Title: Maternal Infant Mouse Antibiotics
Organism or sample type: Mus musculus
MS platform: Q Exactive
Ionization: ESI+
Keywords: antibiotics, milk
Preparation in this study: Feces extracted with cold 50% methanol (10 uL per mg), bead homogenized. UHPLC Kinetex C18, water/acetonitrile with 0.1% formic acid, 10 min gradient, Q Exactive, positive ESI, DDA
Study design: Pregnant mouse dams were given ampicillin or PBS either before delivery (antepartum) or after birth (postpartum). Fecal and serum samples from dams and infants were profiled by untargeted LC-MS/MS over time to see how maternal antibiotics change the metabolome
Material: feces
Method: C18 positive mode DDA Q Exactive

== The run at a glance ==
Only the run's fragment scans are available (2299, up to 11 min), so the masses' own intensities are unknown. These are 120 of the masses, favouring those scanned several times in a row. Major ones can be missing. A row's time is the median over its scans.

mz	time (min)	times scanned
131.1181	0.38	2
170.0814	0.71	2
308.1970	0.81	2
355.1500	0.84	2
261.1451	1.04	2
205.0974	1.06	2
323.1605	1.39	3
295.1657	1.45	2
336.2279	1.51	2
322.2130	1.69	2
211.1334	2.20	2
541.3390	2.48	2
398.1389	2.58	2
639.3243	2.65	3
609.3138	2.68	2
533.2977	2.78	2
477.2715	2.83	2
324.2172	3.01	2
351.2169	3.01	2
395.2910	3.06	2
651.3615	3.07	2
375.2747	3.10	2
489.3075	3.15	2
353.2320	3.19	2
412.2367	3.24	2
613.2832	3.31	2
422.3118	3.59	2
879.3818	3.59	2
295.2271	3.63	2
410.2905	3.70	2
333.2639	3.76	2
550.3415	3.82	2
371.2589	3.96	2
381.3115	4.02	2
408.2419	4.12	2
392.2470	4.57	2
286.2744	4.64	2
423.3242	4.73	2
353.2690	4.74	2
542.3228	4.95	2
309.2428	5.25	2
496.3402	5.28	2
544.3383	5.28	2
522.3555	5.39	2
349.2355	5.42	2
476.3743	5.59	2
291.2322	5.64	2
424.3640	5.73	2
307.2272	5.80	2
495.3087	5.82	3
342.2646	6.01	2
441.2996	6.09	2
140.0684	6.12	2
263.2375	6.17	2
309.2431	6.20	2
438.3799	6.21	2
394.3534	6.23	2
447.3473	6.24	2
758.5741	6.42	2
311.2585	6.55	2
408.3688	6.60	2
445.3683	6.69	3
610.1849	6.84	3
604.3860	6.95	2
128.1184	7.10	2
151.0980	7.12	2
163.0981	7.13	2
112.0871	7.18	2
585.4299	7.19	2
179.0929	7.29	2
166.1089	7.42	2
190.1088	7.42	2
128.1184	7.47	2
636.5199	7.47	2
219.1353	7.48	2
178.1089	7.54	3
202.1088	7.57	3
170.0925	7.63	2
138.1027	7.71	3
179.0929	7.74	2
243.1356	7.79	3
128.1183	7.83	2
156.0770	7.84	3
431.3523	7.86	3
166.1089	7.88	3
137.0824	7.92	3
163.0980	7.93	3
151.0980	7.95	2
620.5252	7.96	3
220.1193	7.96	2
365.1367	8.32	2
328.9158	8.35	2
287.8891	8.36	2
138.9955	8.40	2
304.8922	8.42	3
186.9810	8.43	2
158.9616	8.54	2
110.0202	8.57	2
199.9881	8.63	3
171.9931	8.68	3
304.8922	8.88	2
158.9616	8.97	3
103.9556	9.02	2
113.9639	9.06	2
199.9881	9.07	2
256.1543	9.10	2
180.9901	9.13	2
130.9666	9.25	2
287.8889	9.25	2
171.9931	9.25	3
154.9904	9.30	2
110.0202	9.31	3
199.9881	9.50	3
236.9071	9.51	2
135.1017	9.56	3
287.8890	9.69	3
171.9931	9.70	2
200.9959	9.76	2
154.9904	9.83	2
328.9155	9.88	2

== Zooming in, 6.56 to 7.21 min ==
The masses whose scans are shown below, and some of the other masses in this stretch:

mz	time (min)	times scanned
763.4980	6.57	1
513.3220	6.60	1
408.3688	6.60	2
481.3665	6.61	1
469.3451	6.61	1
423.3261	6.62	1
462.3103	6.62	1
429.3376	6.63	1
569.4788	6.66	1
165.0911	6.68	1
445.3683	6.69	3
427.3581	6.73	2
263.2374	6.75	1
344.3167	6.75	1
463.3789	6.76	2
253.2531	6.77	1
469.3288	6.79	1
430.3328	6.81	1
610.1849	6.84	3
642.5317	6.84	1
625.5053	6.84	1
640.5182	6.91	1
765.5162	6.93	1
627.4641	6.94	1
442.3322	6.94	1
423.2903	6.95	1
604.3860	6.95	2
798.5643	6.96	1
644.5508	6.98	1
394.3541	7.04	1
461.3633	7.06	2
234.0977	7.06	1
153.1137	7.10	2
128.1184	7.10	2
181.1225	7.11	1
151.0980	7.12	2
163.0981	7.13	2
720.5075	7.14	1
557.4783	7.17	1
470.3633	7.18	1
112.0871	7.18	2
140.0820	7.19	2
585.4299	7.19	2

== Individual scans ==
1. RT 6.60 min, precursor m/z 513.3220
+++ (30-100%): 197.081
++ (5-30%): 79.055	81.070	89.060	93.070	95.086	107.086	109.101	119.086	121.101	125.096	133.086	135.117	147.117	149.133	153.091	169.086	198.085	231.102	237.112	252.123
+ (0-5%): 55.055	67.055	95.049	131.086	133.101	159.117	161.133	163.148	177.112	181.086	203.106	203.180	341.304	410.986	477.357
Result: C31H45O6+; most likely C31H44O6 as [M+H]+. No structure assigned.
Peak formulas, by exact mass: 237.112 C13H17O4+; 231.102 C14H15O3+; 203.180 C15H23+; 197.081 C10H13O4+; 169.086 C9H13O3+; 163.148 C12H19+; 153.091 C9H13O2+; 149.133 C11H17+; 147.117 C11H15+; 135.117 C10H15+; 131.086 C10H11+; 125.096 C8H13O+; 119.086 C9H11+; 109.101 C8H13+; 107.086 C8H11+; 95.086 C7H11+; 93.070 C7H9+; 81.070 C6H9+; 79.055 C6H7+

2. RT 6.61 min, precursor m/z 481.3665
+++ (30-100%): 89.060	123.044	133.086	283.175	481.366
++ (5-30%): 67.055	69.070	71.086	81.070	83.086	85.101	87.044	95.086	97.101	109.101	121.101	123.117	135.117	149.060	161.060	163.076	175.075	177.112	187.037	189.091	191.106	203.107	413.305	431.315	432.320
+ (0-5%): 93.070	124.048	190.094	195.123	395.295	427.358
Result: Tentative composition C30H50NaO3+.
Structure candidates for C30H50O3 [M+Na]+, most likely first: henicosyl 3-(4-hydroxyphenyl)prop-2-enoate, CCCCCCCCCCCCCCCCCCCCCOC(=O)C=Cc1ccc(O)cc1 37%; CC(=O)Oc1cc(C)c2c(c1C)CCC(C)(CCCC(C)CCCC(C)CCCC(C)C)O2 9%; not listed 54%
Peak formulas, by exact mass: 481.366 C30H50NaO3+ precursor; 427.358 C29H47O2+ (CH3NaO lost); 203.107 C13H15O2+; 191.106 C12H15O2+; 189.091 C12H13O2+; 187.037 C9H8NaO3+; 175.075 C11H11O2+; 163.076 C10H11O2+; 161.060 C10H9O2+; 149.060 C9H9O2+; 135.117 C10H15+; 123.117 C9H15+; 123.044 C7H7O2+; 109.101 C8H13+; 97.101 C7H13+; 95.086 C7H11+; 93.070 C7H9+; 87.044 C4H7O2+; 85.101 C6H13+; 83.086 C6H11+; 81.070 C6H9+; 71.086 C5H11+; 69.070 C5H9+; 67.055 C5H7+

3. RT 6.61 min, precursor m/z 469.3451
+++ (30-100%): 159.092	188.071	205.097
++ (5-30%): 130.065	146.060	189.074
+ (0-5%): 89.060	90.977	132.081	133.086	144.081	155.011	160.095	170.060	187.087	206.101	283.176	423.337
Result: Ion formula C29H45N2O3+; adduct and structure open. Likely class: Carboxylic acids and derivatives.
Peak formulas, by exact mass: 205.097 C11H13N2O2+; 188.071 C11H10NO2+; 159.092 C10H11N2+; 146.060 C9H8NO+; 130.065 C9H8N+

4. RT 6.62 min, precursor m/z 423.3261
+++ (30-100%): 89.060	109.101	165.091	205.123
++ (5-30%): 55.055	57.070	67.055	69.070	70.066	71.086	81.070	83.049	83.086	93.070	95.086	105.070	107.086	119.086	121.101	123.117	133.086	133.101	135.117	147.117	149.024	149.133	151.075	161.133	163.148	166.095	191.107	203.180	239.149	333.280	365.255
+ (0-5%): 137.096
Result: C29H43O2+; most likely C29H42O2 as [M+H]+. No structure assigned. Likely class: Prenol lipids.
Structure candidates, most likely first: Vatiquinone, CC(C)=CCCC(C)=CCCC(C)=CCCC(C)(O)CCC1=C(C)C(=O)C(C)=C(C)C1=O as [M+H-H2O]+ 7%; CC(C)=CCCC(C)=CC=CC(C)=CCCC1(C)CCc2c(C)c(O)c(C)c(C)c2O1 as [M+H]+ 4%; not listed 89%
Peak formulas, by exact mass: 333.280 C22H37O2+ (C7H6 lost); 205.123 C13H17O2+; 203.180 C15H23+; 191.107 C12H15O2+; 165.091 C10H13O2+; 163.148 C12H19+; 161.133 C12H17+; 151.075 C9H11O2+; 149.133 C11H17+; 147.117 C11H15+; 137.096 C9H13O+; 135.117 C10H15+; 133.101 C10H13+; 123.117 C9H15+; 119.086 C9H11+; 109.101 C8H13+; 107.086 C8H11+; 105.070 C8H9+; 95.086 C7H11+; 93.070 C7H9+; 83.086 C6H11+; 83.049 C5H7O+; 81.070 C6H9+; 71.086 C5H11+; 69.070 C5H9+; 67.055 C5H7+; 57.070 C4H9+; 55.055 C4H7+

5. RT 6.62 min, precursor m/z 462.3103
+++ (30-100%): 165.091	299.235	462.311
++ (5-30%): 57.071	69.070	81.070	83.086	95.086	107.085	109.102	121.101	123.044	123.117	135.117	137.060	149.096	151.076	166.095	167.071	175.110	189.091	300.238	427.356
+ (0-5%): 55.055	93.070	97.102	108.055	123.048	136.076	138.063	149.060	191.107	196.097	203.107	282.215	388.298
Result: By mass alone: 167.071 C9H11O3+, 165.091 C10H13O2+, 151.076 C9H11O2+, 149.096 C10H13O+, 137.060 C8H9O2+, 135.117 C10H15+, 123.117 C9H15+, 123.044 C7H7O2+, 109.102 C8H13+, 107.085 C8H11+, 95.086 C7H11+, 83.086 C6H11+, 81.070 C6H9+, 69.070 C5H9+, 57.071 C4H9+. No confident formula. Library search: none.

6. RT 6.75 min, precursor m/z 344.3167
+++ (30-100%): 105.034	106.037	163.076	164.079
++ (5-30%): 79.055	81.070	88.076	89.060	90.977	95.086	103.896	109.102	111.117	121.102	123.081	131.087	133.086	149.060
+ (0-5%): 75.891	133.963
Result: Tentative composition C20H42NO3+.

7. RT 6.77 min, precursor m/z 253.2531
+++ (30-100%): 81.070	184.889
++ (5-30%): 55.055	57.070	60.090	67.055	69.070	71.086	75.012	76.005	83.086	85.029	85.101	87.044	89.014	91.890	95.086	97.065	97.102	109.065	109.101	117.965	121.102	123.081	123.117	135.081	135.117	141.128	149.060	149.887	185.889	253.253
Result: Tentative composition C17H33O+.
Peak formulas, by exact mass: 253.253 C17H33O+ precursor; 141.128 C9H17O+; 135.117 C10H15+; 123.117 C9H15+; 109.101 C8H13+; 97.102 C7H13+; 97.065 C6H9O+; 95.086 C7H11+; 85.101 C6H13+; 83.086 C6H11+; 81.070 C6H9+; 71.086 C5H11+; 69.070 C5H9+; 67.055 C5H7+; 57.070 C4H9+; 55.055 C4H7+

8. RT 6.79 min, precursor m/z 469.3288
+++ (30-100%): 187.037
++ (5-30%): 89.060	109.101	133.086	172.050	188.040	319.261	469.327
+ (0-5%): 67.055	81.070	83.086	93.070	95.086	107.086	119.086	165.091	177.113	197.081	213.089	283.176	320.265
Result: Tentative composition C28H46NaO4+. This ion alone may not settle the call.
Peak formulas, by exact mass: 469.327 C28H46NaO4+ precursor; 319.261 C19H36NaO2+; 187.037 C9H8NaO3+; 109.101 C8H13+

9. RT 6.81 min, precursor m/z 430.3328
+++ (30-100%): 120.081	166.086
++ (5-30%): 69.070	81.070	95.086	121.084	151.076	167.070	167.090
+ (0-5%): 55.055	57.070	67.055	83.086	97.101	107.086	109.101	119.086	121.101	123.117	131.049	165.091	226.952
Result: C27H44NO3+; most likely C27H43NO3 as [M+H]+. No structure assigned. Likely class: Carboxylic acids and derivatives.
Peak formulas, by exact mass: 167.070 C9H11O3+; 166.086 C9H12NO2+; 151.076 C9H11O2+; 120.081 C8H10N+; 119.086 C9H11+; 95.086 C7H11+; 81.070 C6H9+; 69.070 C5H9+

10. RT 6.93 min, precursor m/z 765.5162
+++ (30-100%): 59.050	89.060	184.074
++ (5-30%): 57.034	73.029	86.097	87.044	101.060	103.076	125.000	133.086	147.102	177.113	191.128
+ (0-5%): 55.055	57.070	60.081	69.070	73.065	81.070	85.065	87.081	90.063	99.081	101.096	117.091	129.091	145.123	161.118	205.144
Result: By mass alone: 147.102 C7H15O3+, 133.086 C6H13O3+, 103.076 C5H11O2+, 101.060 C5H9O2+, 89.060 C4H9O2+, 87.044 C4H7O2+, 86.097 C5H12N+, 73.029 C3H5O2+, 59.050 C3H7O+, 57.034 C3H5O+. Often a marker: 133.086 (polyethylene glycol unit), 89.060 (polyethylene glycol unit); isomers are possible. No confident formula. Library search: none.

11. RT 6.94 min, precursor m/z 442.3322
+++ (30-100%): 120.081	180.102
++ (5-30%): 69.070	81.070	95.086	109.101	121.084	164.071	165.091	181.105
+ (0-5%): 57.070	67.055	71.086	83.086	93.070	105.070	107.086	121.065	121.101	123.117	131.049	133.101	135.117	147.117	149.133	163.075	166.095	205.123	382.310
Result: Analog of FA 18:2 amide of phenylalanine; mass difference +14.0157, +CH2. 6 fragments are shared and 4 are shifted. Likely C28H43NO3, observed as [M+H]+. Treat the relationship as a lead only.
Peak formulas, by exact mass: 180.102 C10H14NO2+; 163.075 C10H11O2+; 147.117 C11H15+; 133.101 C10H13+; 131.049 C9H7O+; 123.117 C9H15+; 121.065 C8H9O+; 120.081 C8H10N+; 109.101 C8H13+; 107.086 C8H11+; 105.070 C8H9+; 95.086 C7H11+; 93.070 C7H9+; 81.070 C6H9+

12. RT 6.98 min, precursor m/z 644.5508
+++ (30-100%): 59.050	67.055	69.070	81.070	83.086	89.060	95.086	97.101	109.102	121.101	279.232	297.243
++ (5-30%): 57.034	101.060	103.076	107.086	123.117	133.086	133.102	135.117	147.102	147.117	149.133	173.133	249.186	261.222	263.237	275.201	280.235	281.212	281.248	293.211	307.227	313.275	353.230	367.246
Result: By mass alone: 173.133 C13H17+, 149.133 C11H17+, 147.117 C11H15+, 147.102 C7H15O3+, 135.117 C10H15+, 133.102 C10H13+, 133.086 C6H13O3+, 123.117 C9H15+, 109.102 C8H13+, 107.086 C8H11+, 103.076 C5H11O2+, 101.060 C5H9O2+, 97.101 C7H13+, 95.086 C7H11+, 89.060 C4H9O2+, 83.086 C6H11+, 81.070 C6H9+, 69.070 C5H9+, 67.055 C5H7+, 59.050 C3H7O+, 57.034 C3H5O+. Often a marker: 133.086 (polyethylene glycol unit), 89.060 (polyethylene glycol unit); isomers are possible. No confident formula. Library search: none.

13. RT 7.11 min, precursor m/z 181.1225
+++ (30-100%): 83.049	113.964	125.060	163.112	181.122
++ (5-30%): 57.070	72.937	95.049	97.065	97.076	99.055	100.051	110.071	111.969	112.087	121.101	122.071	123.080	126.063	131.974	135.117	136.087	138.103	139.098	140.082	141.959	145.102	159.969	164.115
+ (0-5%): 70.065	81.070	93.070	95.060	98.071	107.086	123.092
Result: C11H17O2+; most likely C11H16O2 as [M+H]+. No structure assigned.
Structure candidates for C11H16O2 [M+H]+, most likely first: Dihydroactinidiolide, CC1(C)CCCC2(C)OC(=O)C=C12 11%; 2,2-dimethyl-5,6,7,8-tetrahydro-3H-chromen-4-one, CC1(C)CC(=O)C2=C(CCCC2)O1 7%; 5,5-dimethyl-4-prop-2-enylcyclohexane-1,3-dione, C=CCC1C(=O)CC(=O)CC1(C)C 5%; 2,2-dimethyl-4,5,6,7-tetrahydro-3H-chromen-8-one, CC1(C)CCC2=C(O1)C(=O)CCC2 3%; 4-acetyl-3,5,5-trimethylcyclohex-2-en-1-one, CC(=O)C1C(C)=CC(=O)CC1(C)C 3%; not listed 71%
Peak formulas, by exact mass: 181.122 C11H17O2+ precursor; 163.112 C11H15O+ (H2O lost); 145.102 C11H13+ (2 H2O lost); 135.117 C10H15+ (CH2O2 lost); 125.060 C7H9O2+ (C4H8 lost); 123.080 C8H11O+ (C3H6O lost); 107.086 C8H11+ (C3H6O2 lost); 97.065 C6H9O+ (C5H8O lost); 95.049 C6H7O+ (C5H10O lost); 93.070 C7H9+ (C4H8O2 lost); 83.049 C5H7O+ (C6H10O lost); 57.070 C4H9+

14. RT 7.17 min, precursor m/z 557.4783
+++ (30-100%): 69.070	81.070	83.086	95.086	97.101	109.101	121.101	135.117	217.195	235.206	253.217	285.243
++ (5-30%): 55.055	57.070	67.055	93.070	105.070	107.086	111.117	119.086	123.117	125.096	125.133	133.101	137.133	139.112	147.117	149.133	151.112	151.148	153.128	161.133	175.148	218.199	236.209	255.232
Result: Best formula C33H64O6 as [M+H]+; not identified further.
Peak formulas, by exact mass: 285.243 C17H33O3+; 255.232 C16H31O2+; 253.217 C16H29O2+; 235.206 C16H27O+; 217.195 C16H25+; 175.148 C13H19+; 161.133 C12H17+; 153.128 C10H17O+; 151.148 C11H19+; 151.112 C10H15O+; 149.133 C11H17+; 147.117 C11H15+; 139.112 C9H15O+; 137.133 C10H17+; 135.117 C10H15+; 133.101 C10H13+; 125.133 C9H17+; 125.096 C8H13O+; 123.117 C9H15+; 119.086 C9H11+; 111.117 C8H15+; 109.101 C8H13+; 107.086 C8H11+; 105.070 C8H9+; 97.101 C7H13+; 95.086 C7H11+; 93.070 C7H9+; 83.086 C6H11+; 81.070 C6H9+; 69.070 C5H9+; 67.055 C5H7+; 57.070 C4H9+; 55.055 C4H7+

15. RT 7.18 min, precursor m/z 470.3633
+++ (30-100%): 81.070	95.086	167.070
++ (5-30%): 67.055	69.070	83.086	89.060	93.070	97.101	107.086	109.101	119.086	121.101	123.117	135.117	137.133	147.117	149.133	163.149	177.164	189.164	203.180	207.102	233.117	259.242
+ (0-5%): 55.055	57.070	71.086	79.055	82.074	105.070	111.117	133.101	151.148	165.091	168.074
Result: Ion formula C30H48NO3+; adduct and structure open. Likely class: Prenol lipids.
Peak formulas, by exact mass: 259.242 C19H31+; 233.117 C14H17O3+; 207.102 C12H15O3+; 203.180 C15H23+; 189.164 C14H21+; 177.164 C13H21+; 167.070 C9H11O3+; 165.091 C10H13O2+; 163.149 C12H19+; 151.148 C11H19+; 149.133 C11H17+; 147.117 C11H15+; 137.133 C10H17+; 135.117 C10H15+; 133.101 C10H13+; 123.117 C9H15+; 119.086 C9H11+; 111.117 C8H15+; 109.101 C8H13+; 107.086 C8H11+; 97.101 C7H13+; 95.086 C7H11+; 93.070 C7H9+; 83.086 C6H11+; 81.070 C6H9+; 79.055 C6H7+; 69.070 C5H9+; 67.055 C5H7+; 57.070 C4H9+; 55.055 C4H7+

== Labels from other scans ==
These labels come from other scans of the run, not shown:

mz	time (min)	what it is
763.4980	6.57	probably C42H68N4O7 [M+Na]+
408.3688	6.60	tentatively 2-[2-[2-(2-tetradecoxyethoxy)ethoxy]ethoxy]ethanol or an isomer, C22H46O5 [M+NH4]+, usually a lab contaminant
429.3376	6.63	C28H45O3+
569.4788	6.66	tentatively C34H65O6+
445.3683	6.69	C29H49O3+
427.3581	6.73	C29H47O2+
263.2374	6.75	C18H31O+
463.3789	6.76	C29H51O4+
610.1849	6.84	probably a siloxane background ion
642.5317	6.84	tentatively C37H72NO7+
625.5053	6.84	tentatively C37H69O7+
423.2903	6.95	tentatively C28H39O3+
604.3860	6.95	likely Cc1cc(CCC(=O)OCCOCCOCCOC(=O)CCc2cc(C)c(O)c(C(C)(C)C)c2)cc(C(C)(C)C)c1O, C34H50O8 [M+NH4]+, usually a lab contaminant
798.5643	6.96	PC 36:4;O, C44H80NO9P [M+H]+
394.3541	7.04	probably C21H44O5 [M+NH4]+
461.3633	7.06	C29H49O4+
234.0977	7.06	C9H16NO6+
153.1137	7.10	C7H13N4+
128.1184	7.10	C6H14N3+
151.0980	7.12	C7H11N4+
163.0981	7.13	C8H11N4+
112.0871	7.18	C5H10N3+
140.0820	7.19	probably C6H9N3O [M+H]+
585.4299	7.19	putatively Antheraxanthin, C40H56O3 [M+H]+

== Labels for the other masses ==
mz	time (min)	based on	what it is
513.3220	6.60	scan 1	probably C31H44O6 [M+H]+
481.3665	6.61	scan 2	tentatively C30H50NaO3+
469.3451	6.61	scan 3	C29H45N2O3+
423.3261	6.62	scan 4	probably C29H42O2 [M+H]+
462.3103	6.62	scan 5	unassigned
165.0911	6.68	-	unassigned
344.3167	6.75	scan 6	tentatively C20H42NO3+
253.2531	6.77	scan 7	tentatively C17H33O+
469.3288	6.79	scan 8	tentatively C28H46NaO4+
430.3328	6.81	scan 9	probably C27H43NO3 [M+H]+
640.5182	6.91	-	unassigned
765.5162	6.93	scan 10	unassigned
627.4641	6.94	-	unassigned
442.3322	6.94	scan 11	probably C28H43NO3 [M+H]+
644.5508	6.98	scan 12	unassigned
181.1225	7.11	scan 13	probably C11H16O2 [M+H]+
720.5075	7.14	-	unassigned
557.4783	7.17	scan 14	probably C33H64O6 [M+H]+
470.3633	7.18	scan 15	C30H48NO3+